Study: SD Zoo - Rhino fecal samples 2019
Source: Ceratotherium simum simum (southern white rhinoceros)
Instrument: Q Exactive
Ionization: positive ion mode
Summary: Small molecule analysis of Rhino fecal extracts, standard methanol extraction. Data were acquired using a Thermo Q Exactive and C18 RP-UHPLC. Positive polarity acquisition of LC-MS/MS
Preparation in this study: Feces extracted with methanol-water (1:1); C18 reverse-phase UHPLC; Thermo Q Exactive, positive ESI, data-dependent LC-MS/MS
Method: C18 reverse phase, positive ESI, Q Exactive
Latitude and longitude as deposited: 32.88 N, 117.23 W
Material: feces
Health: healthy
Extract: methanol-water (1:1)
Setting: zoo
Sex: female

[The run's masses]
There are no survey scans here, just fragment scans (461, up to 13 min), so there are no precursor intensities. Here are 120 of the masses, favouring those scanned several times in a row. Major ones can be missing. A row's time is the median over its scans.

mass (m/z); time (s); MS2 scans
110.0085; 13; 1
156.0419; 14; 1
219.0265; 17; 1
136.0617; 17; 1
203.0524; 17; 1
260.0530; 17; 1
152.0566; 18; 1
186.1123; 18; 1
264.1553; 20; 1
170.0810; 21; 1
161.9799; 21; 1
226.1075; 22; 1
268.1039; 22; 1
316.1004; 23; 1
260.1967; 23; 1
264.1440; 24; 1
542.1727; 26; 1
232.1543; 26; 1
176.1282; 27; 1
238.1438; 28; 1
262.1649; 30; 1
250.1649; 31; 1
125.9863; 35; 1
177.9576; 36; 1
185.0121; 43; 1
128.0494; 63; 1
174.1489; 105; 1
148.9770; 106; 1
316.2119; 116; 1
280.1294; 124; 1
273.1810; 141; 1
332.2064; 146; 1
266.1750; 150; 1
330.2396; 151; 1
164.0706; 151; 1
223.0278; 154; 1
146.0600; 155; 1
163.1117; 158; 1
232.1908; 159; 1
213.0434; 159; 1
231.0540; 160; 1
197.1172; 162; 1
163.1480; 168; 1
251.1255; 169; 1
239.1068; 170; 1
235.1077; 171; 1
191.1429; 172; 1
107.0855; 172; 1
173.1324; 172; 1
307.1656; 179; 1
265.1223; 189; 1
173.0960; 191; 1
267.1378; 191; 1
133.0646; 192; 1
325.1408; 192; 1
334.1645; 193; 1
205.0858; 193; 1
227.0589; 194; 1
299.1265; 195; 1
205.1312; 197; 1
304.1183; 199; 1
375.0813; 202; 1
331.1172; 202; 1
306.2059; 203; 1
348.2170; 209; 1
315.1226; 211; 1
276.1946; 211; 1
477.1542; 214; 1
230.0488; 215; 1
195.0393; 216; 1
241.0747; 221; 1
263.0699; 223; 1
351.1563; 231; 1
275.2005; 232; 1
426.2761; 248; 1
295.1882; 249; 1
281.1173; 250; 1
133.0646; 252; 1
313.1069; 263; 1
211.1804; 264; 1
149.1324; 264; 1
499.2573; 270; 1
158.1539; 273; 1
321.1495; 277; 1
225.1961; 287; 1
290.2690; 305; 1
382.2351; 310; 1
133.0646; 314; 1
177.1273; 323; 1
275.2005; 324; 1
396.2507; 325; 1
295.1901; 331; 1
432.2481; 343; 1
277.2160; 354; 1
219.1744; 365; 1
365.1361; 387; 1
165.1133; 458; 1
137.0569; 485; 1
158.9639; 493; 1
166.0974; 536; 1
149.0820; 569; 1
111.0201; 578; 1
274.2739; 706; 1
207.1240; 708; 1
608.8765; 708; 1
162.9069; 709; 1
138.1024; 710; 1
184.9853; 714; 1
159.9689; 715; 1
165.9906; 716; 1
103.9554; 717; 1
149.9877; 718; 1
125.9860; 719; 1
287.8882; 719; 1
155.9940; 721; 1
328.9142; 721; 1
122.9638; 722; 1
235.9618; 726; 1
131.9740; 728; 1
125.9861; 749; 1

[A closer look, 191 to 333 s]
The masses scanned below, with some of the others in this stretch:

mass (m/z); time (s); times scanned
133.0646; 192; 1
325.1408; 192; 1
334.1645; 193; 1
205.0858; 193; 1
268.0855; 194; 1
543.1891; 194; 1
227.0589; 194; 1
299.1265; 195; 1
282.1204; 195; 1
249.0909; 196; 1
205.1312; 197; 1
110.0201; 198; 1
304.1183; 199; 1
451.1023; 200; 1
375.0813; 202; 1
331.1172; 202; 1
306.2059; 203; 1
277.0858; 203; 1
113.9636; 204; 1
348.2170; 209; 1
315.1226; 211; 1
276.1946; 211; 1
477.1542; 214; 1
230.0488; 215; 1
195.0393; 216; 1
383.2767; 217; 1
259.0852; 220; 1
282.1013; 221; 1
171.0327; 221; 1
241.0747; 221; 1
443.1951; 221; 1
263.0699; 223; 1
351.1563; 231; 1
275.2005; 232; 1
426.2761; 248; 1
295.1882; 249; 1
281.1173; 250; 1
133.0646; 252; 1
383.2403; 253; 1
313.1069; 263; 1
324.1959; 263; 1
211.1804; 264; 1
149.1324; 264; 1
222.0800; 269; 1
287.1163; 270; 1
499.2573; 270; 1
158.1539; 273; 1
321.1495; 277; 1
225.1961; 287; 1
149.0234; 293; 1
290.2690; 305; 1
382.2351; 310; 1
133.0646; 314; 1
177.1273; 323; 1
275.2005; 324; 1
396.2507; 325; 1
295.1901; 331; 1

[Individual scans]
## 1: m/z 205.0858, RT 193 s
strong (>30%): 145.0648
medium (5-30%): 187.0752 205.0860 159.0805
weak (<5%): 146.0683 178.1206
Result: Ion formula C12H13O3+; adduct and structure open.
Annotated peaks:
  205.0860 C12H13O3+ precursor
  187.0752 C12H11O2+ (loss of H2O)
  159.0805 C11H11O+ (loss of CH2O2)
  145.0648 C10H9O+ (loss of C2H4O2)

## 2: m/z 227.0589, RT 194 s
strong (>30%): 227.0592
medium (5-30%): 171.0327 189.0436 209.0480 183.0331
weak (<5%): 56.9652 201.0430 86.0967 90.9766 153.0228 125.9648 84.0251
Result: Likely metal adduct ion.

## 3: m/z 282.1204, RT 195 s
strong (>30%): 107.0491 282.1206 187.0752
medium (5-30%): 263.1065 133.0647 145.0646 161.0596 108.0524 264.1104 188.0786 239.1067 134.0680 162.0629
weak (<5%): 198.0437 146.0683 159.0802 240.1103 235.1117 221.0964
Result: Ion formula probably C18H17O3+. What was isolated is the M+1 isotope of that ion.

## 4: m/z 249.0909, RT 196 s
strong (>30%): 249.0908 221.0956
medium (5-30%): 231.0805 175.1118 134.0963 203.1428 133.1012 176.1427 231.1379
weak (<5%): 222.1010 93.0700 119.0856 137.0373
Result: Ion formula C17H13O2+; adduct and structure open.

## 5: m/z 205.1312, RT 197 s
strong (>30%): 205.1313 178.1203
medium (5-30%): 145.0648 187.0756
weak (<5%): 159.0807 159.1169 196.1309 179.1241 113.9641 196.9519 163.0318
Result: Ion formula probably C10H18N2NaO+.
Annotated peaks:
  205.1313 C10H18N2NaO+ precursor
  178.1203 C9H17NNaO+ (loss of HCN)

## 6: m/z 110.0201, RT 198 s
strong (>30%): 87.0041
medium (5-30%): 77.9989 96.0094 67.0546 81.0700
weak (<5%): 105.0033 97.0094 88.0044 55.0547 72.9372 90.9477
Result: Likely inorganic or metal-containing ion. A better scan would help confirm this.

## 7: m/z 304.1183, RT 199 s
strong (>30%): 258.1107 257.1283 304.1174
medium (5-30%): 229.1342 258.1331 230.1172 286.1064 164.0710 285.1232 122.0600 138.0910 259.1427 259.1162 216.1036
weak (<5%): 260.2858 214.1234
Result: Precursor loses C2H2O3 to 230.1172. Fragments with one fitting formula: 138.0910 C8H12NO+, 122.0600 C7H8NO+.

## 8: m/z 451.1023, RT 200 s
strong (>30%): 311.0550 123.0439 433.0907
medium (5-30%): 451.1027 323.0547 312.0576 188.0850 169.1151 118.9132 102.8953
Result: Ion C24H19O9+, likely [M+H]+ of C24H18O9; structure open.
Annotated peaks:
  451.1027 C24H19O9+ precursor
  433.0907 C24H17O8+ (loss of H2O)
  323.0547 C18H11O6+
  311.0550 C17H11O6+
  123.0439 C7H7O2+

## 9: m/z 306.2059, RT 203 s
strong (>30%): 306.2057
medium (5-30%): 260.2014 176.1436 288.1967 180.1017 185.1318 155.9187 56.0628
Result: Ion C18H28NO3+, likely [M+H]+ of C18H27NO3; structure open.
Annotated peaks:
  306.2057 C18H28NO3+ precursor
  288.1967 C18H26NO2+ (loss of H2O)
  260.2014 C17H26NO+ (loss of CH2O2)
  185.1318 C14H17+
  180.1017 C10H14NO2+
  176.1436 C12H18N+

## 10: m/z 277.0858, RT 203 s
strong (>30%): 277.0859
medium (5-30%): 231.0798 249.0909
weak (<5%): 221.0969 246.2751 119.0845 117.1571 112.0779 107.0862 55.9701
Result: [M+H]+ of C18H12O3; best candidate, uncertain: Tanshinone I, Cc1coc2c1C(=O)C(=O)c1c-2ccc2c(C)cccc12.
Annotated peaks:
  277.0859 C18H13O3+ precursor
  249.0909 C17H13O2+ (loss of CO)
  231.0798 C17H11O+ (loss of CH2O2)
  221.0969 C16H13O+ (loss of C2O2)
Candidates for C18H12O3 [M+H]+, with the chance of each:
  Tanshinone I, Cc1coc2c1C(=O)C(=O)c1c-2ccc2c(C)cccc12 56%
  5-hydroxy-3,4-diphenylcyclohexa-3,5-diene-1,2-dione, O=C1C=C(O)C(c2ccccc2)=C(c2ccccc2)C1=O 5%
  something else 39%

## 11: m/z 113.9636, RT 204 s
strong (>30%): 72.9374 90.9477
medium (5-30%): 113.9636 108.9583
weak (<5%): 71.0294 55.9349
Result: Probably not a sample metabolite as such: iron adduct ion, FeC2H4NO+.

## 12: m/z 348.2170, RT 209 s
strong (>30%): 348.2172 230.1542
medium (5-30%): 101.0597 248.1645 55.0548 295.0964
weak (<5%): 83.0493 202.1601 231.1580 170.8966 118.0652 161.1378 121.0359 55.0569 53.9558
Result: Ion formula probably C20H30NO4+.
Annotated peaks:
  348.2172 C20H30NO4+ precursor
  248.1645 C15H22NO2+
  230.1542 C15H20NO+
  202.1601 C14H20N+
  118.0652 C8H8N+
  101.0597 C5H9O2+
  83.0493 C5H7O+
  55.0548 C4H7+
Candidates for C20H30NO4 [M]+, with the chance of each:
  O=C(O)CCCCCCCC=Cc1cccc[n+]1CCCCC(=O)O (in silico) 13%
  O=C(O)CCCCCCCC=Cc1ccc[n+](CCCCC(=O)O)c1 (in silico) 4%
  something else 83%

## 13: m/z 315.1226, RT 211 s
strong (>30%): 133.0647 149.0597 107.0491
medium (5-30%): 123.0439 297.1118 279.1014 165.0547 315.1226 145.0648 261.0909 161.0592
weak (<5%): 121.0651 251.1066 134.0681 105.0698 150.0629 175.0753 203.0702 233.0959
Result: Ion C18H19O5+, likely [M+H]+ of C18H18O5; structure open. Class: Furanoid lignans.
Annotated peaks:
  315.1226 C18H19O5+ precursor
  297.1118 C18H17O4+ (loss of H2O)
  279.1014 C18H15O3+ (loss of 2 H2O)
  261.0909 C18H13O2+ (loss of 3 H2O)
  251.1066 C17H15O2+ (loss of CH2O2 + H2O)
  165.0547 C9H9O3+
  161.0592 C10H9O2+
  149.0597 C9H9O2+
  145.0648 C10H9O+
  133.0647 C9H9O+
  123.0439 C7H7O2+
  121.0651 C8H9O+
  107.0491 C7H7O+
Candidates for C18H18O5 [M+H]+, with the chance of each:
  5-Hydroxyenterolactone, O=C1OCC(Cc2cccc(O)c2)C1Cc1cc(O)cc(O)c1 26%
  4'-Hydroxyenterolactone, O=C1OCC(Cc2ccc(O)c(O)c2)C1Cc1cccc(O)c1 10%
  4-Hydroxyenterolactone, O=C1OCC(Cc2cccc(O)c2)C1Cc1ccc(O)c(O)c1 8%
  6'-Hydroxyenterolactone, O=C1OCC(Cc2cc(O)ccc2O)C1Cc1cccc(O)c1 4%
  6-Hydroxyenterolactone, O=C1OCC(Cc2cccc(O)c2)C1Cc1cc(O)ccc1O 4%
  something else 48%

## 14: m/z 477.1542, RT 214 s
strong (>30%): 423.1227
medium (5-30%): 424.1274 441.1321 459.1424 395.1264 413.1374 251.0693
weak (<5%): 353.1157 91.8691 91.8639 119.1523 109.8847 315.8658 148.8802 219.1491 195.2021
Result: Ion C27H25O8+, likely [M+H]+ of C27H24O8; structure open.
Annotated peaks:
  459.1424 C27H23O7+ (loss of H2O)
  441.1321 C27H21O6+ (loss of 2 H2O)
  423.1227 C27H19O5+ (loss of 3 H2O)
  413.1374 C26H21O5+ (loss of CH2O2 + H2O)

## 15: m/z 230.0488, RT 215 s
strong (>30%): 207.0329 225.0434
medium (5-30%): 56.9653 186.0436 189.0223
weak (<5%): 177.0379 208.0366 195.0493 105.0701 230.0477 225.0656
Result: Likely siloxane background ion.

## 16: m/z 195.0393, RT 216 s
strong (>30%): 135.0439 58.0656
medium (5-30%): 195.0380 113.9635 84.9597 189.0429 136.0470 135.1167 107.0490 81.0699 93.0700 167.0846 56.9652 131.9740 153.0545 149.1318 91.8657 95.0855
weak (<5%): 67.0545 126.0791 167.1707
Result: Unknown.

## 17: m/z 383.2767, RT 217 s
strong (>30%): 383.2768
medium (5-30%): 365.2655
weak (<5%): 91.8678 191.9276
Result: Ion formula probably C20H40NaO5+.
Annotated peaks:
  383.2768 C20H40NaO5+ precursor
  365.2655 C20H38NaO4+ (loss of H2O)

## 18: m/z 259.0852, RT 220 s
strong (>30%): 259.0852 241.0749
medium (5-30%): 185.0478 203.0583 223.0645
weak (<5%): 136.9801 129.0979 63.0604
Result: Likely metal adduct ion.

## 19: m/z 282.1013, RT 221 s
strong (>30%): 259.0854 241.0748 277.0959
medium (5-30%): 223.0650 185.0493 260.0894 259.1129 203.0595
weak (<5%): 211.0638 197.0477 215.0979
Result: Likely metal adduct ion.

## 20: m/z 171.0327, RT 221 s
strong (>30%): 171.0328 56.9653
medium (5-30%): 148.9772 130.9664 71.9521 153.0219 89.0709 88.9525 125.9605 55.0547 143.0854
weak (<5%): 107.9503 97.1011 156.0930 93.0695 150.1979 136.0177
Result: Fragments with one fitting formula: 93.0695 C7H9+, 55.0547 C4H7+.

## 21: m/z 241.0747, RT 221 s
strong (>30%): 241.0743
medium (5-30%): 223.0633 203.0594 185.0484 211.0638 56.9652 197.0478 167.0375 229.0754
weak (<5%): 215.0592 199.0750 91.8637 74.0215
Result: Precursor loses H2O to 223.0633, CH2O to 211.0638.

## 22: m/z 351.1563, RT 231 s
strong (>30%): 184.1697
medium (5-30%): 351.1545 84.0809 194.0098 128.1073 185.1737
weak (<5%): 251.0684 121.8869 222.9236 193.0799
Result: Ion C18H27N2OS2+, likely [M+H]+ of C18H26N2OS2; structure open.
Annotated peaks:
  351.1545 C18H27N2OS2+ precursor
  194.0098 C9H8NS2+
  184.1697 C11H22NO+
  128.1073 C7H14NO+
  84.0809 C5H10N+
Candidates for C18H26N2OS2 [M+H]+, with the chance of each:
  CC1(C)CC(O)CC(C)(C)N1CCSc1nc2ccccc2s1 (in silico) 21%
  something else 79%

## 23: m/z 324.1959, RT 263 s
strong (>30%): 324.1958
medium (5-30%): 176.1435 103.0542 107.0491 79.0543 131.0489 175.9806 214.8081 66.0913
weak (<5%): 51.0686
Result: Ion formula C21H26NO2+; adduct and structure open.
Annotated peaks:
  324.1958 C21H26NO2+ precursor
  176.1435 C12H18N+
  131.0489 C9H7O+
  107.0491 C7H7O+
  103.0542 C8H7+
  79.0543 C6H7+

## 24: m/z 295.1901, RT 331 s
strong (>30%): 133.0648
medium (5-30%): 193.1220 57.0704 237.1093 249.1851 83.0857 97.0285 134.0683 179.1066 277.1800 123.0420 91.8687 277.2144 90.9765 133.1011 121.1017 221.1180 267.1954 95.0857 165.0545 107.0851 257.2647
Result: Ion formula C17H27O4+; adduct and structure open.
Annotated peaks:
  277.1800 C17H25O3+ (loss of H2O)
  267.1954 C16H27O3+ (loss of CO)
  249.1851 C16H25O2+ (loss of CH2O2)
  221.1180 C13H17O3+ (loss of C4H10O)
  193.1220 C12H17O2+
  179.1066 C11H15O2+
  165.0545 C9H9O3+
  133.1011 C10H13+
  133.0648 C9H9O+
  121.1017 C9H13+
  107.0851 C8H11+
  97.0285 C5H5O2+
  95.0857 C7H11+
  83.0857 C6H11+
  57.0704 C4H9+

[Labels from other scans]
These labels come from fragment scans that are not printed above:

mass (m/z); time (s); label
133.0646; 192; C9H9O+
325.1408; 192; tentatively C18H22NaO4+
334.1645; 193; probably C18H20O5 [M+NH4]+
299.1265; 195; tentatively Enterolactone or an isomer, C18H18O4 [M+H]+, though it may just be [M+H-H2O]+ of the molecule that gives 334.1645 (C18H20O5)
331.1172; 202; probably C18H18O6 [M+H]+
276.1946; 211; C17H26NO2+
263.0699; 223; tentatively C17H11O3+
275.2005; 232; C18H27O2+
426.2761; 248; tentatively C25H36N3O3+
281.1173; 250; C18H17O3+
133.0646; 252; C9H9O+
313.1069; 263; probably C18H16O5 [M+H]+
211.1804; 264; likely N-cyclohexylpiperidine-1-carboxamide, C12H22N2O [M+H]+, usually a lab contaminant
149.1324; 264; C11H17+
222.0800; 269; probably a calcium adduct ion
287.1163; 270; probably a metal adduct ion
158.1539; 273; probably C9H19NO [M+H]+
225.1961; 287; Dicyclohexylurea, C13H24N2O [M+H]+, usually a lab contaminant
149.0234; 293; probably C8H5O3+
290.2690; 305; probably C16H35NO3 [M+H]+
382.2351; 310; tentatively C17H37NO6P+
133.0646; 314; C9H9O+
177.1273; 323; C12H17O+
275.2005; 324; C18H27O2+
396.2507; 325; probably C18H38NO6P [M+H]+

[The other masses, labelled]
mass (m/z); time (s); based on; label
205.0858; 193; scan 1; C12H13O3+
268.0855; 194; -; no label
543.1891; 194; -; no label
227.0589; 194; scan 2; probably a metal adduct ion
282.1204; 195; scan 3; perhaps an isotope peak of C18H17O3+
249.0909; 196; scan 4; probably C17H13O2+
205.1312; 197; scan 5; tentatively C10H18N2NaO+
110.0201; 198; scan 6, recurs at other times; probably an inorganic or metal-containing ion (perhaps background, or a peak's tail)
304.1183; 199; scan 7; no label
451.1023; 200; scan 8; probably C24H18O9 [M+H]+
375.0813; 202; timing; probably [M+2Na-H]+ of the molecule that gives 331.1172 (C18H18O6)
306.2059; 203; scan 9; probably C18H27NO3 [M+H]+
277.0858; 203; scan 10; tentatively Tanshinone I, C18H12O3 [M+H]+
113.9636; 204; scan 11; probably an iron adduct ion
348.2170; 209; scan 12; tentatively C20H30NO4+
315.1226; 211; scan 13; probably C18H18O5 [M+H]+
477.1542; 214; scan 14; probably C27H24O8 [M+H]+
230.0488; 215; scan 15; probably a siloxane background ion
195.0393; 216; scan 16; no label
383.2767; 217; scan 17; tentatively C20H40NaO5+
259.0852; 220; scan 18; probably a metal adduct ion
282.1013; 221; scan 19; probably a metal adduct ion
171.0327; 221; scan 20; no label
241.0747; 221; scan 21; no label
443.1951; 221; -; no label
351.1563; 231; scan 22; probably C18H26N2OS2 [M+H]+
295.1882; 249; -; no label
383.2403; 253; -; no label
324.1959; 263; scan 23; C21H26NO2+
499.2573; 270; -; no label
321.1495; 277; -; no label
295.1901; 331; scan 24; C17H27O4+

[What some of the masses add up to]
- At 202 s, 2 masses probably come from one molecule, C18H18O6: 331.1172 [M+H]+ and 375.0813 [M+2Na-H]+.